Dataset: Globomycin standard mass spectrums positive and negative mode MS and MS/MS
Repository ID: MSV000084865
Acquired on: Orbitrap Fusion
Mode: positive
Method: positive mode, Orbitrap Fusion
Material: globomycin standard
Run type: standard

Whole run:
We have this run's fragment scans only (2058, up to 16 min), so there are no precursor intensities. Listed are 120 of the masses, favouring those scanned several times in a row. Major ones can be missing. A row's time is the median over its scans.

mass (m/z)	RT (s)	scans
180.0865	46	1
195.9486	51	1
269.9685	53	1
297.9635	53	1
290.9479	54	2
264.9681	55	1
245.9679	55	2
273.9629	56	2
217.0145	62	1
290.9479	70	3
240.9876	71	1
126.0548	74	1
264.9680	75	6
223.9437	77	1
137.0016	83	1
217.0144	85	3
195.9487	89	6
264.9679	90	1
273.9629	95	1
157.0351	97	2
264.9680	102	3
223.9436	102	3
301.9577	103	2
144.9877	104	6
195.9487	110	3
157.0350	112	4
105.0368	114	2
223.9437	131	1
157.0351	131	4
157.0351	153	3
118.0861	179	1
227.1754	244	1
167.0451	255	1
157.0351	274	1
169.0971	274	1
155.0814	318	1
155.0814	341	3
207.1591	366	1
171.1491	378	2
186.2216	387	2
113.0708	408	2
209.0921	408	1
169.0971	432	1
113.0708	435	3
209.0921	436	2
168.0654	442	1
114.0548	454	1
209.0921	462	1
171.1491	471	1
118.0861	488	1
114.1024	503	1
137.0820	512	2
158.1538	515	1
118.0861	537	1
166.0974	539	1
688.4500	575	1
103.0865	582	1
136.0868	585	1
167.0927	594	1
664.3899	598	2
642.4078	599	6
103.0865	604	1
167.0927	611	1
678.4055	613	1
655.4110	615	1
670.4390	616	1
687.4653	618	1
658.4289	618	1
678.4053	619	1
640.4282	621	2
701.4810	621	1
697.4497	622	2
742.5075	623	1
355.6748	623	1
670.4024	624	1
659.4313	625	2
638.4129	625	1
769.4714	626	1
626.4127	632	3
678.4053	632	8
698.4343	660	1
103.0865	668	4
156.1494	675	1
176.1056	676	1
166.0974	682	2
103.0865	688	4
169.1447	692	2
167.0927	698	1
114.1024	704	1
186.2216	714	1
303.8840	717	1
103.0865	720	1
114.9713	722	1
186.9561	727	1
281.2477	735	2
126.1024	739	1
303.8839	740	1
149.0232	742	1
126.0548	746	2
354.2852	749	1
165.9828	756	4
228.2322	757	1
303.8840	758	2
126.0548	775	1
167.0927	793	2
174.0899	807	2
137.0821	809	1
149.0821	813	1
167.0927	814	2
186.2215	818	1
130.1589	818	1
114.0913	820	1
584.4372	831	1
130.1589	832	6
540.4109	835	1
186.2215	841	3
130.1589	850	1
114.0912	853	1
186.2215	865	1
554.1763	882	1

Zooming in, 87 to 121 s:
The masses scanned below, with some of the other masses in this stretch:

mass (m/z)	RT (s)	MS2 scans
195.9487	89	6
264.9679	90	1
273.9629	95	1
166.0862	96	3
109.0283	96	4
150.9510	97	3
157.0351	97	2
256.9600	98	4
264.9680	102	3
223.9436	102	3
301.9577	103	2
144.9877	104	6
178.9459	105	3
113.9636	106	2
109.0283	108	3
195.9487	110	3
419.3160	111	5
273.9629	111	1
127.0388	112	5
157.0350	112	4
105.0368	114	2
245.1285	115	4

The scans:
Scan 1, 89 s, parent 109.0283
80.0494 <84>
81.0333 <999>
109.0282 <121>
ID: The ion is C6H5O2+.
Peaks:
109.0282 C6H5O2+ (precursor)
81.0333 C5H5O+

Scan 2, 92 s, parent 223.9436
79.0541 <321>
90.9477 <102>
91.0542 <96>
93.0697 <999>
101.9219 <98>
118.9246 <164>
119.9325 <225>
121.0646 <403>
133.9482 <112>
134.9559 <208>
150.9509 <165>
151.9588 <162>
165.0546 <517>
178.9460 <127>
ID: Unknown.

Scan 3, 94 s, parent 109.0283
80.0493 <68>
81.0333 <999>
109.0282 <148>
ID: The ion is C6H5O2+.
Peaks:
109.0282 C6H5O2+ (precursor)
81.0333 C5H5O+

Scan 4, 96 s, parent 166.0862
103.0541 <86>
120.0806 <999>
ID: Likely Phenylalanine, NC(Cc1ccccc1)C(=O)O or a close isomer (C9H11NO2, [M+H]+). Class: Carboxylic acids and derivatives.
Peaks:
120.0806 C8H10N+
103.0541 C8H7+
Ranked candidates for C9H11NO2 [M+H]+:
0.46 Phenylalanine, NC(Cc1ccccc1)C(=O)O
0.54 other

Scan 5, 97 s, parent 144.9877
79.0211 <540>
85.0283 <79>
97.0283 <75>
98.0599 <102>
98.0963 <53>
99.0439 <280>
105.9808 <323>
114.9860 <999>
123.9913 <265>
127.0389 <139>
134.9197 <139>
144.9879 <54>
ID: Unknown.

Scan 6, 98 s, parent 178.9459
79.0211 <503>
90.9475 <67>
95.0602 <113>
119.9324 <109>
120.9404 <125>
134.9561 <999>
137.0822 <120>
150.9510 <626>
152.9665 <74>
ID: Likely inorganic or metal-containing ion.

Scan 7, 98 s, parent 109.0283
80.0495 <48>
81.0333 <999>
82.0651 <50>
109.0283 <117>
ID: The ion is C6H5O2+.
Peaks:
109.0283 C6H5O2+ (precursor)
81.0333 C5H5O+

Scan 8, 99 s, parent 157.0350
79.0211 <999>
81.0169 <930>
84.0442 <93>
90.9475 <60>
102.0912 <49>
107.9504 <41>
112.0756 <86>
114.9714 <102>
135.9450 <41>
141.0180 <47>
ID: The ion is C4H13O2S2+. Much of the strong signal is not assigned to this ion.

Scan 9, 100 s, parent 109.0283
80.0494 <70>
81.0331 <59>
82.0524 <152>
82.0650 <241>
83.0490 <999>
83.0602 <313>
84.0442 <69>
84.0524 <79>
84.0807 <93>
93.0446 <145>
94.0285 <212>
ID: The ion is C6H5O2+. A better scan would help confirm this. Much of the strong signal is not assigned to this ion.

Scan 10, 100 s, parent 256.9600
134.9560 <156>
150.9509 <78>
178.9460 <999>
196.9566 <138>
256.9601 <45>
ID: Likely inorganic or metal-containing ion.

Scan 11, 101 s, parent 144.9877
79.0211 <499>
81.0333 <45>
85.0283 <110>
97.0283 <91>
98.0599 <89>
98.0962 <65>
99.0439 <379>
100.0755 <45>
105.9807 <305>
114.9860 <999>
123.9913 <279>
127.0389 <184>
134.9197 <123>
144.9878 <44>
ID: Not annotated.

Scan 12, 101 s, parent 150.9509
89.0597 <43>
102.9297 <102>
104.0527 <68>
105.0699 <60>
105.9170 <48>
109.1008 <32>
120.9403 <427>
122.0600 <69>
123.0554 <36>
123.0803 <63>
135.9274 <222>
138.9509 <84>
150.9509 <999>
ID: Likely inorganic or metal-containing ion.

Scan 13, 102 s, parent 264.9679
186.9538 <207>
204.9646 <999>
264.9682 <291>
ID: Likely inorganic or metal-containing ion.

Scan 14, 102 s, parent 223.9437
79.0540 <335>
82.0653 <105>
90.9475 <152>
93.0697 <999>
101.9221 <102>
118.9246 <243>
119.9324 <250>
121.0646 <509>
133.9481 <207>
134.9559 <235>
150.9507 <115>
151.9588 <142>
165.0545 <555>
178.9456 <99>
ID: No annotation.

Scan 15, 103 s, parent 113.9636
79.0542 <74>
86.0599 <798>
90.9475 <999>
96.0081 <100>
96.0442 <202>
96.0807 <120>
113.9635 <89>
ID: No annotation.

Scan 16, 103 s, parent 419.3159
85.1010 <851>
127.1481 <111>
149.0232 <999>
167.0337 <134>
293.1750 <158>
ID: Likely formula C26H42O4 ([M+H]+, ion C26H43O4+). Class: Benzene and substituted derivatives.
Peaks:
293.1750 C17H25O4+
167.0337 C8H7O4+
149.0232 C8H5O3+
127.1481 C9H19+
85.1010 C6H13+

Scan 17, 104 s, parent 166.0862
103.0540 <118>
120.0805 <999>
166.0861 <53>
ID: C9H11NO2, seen as [M+H]+. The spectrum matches Phenylalanine, NC(Cc1ccccc1)C(=O)O (MSI level 2). A positional isomer or stereoisomer could give the same spectrum.
Peaks:
166.0861 C9H12NO2+ (precursor)
120.0805 C8H10N+
103.0540 C8H7+

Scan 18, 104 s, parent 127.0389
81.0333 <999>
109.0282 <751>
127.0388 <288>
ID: The ion is C6H7O3+.
Peaks:
127.0388 C6H7O3+ (precursor)
109.0282 C6H5O2+
81.0333 C5H5O+

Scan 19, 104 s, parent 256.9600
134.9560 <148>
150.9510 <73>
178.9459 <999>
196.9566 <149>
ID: Likely inorganic or metal-containing ion.

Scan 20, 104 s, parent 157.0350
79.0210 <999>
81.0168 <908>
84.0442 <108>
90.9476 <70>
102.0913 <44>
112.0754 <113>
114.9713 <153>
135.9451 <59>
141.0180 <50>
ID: The ion is C4H13O2S2+. Much of the strong signal is not assigned to this ion.

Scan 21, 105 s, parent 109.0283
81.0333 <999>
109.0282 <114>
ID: The ion is C6H5O2+.
Peaks:
109.0282 C6H5O2+ (precursor)
81.0333 C5H5O+

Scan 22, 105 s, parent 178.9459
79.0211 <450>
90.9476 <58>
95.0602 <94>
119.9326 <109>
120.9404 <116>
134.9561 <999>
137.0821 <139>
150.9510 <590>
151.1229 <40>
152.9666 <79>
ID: Likely inorganic or metal-containing ion.

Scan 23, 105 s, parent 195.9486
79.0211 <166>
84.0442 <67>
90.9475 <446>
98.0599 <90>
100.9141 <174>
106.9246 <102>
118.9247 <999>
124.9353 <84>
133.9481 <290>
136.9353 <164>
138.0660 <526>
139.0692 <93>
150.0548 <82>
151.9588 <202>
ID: Probably not a sample metabolite as such: iron adduct ion, FeC3H8O4S+.

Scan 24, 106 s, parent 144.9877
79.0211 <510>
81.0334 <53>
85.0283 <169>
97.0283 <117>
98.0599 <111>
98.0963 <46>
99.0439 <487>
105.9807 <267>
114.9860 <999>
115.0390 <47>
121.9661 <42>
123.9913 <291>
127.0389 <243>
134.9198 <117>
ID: Not annotated.

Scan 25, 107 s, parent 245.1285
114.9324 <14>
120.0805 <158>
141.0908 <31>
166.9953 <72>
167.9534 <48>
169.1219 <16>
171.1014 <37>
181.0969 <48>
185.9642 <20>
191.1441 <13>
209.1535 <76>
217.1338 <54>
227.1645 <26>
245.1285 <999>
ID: Likely formula C14H16N2O2 ([M+H]+, ion C14H17N2O2+).

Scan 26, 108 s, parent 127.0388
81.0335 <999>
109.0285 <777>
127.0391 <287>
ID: The ion is C6H7O3+.
Peaks:
127.0391 C6H7O3+ (precursor)
109.0285 C6H5O2+
81.0335 C5H5O+

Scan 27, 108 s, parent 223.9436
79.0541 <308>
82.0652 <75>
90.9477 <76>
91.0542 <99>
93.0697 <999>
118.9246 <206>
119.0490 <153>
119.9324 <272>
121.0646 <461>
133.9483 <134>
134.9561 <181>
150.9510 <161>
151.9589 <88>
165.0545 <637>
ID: No annotation.

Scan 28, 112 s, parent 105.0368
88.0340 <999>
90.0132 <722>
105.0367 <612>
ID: Likely formula C4H8OS ([M+H]+, ion C4H9OS+).
Ranked candidates for C4H8OS [M+H]+:
0.18 2-methylsulfinylprop-1-ene, C=C(C)S(C)=O
0.10 3-Mercapto-2-butanone, CC(=O)C(C)S
0.72 other

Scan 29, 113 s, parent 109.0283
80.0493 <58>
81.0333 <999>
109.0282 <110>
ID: The ion is C6H5O2+.
Peaks:
109.0282 C6H5O2+ (precursor)
81.0333 C5H5O+

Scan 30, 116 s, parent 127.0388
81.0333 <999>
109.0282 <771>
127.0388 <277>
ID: The ion is C6H7O3+.
Peaks:
127.0388 C6H7O3+ (precursor)
109.0282 C6H5O2+
81.0333 C5H5O+

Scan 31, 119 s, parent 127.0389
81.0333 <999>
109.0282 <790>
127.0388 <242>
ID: The ion is C6H7O3+.
Peaks:
127.0388 C6H7O3+ (precursor)
109.0282 C6H5O2+
81.0333 C5H5O+

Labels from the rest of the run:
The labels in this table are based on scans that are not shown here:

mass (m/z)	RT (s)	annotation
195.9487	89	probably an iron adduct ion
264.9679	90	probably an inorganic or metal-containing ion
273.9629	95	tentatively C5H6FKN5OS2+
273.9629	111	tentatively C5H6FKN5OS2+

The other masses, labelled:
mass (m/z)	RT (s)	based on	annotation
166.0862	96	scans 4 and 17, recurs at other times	likely Phenylalanine or an isomer, C9H11NO2 [M+H]+ (perhaps background, or a peak's tail)
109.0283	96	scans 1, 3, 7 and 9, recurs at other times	C6H5O2+ (perhaps background, or a peak's tail)
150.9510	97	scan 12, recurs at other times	probably an inorganic or metal-containing ion (perhaps background, or a peak's tail)
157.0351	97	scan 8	probably C4H13O2S2+ (the spectrum may be mixed)
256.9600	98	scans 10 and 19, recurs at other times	probably an inorganic or metal-containing ion (perhaps background, or a peak's tail)
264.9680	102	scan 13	probably an inorganic or metal-containing ion
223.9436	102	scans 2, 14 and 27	no label
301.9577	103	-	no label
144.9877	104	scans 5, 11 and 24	no label
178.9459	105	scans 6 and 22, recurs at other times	probably an inorganic or metal-containing ion (perhaps background, or a peak's tail)
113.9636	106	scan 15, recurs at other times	no label (perhaps background, or a peak's tail)
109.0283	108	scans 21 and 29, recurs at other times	C6H5O2+ (perhaps background, or a peak's tail)
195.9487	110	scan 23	probably an iron adduct ion
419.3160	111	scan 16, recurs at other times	probably C26H42O4 [M+H]+ (perhaps background, or a peak's tail)
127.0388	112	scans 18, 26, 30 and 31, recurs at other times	C6H7O3+ (perhaps background, or a peak's tail)
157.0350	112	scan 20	probably C4H13O2S2+ (the spectrum may be mixed)
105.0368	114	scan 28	probably C4H8OS [M+H]+
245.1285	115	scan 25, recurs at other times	probably C14H16N2O2 [M+H]+ (perhaps background, or a peak's tail)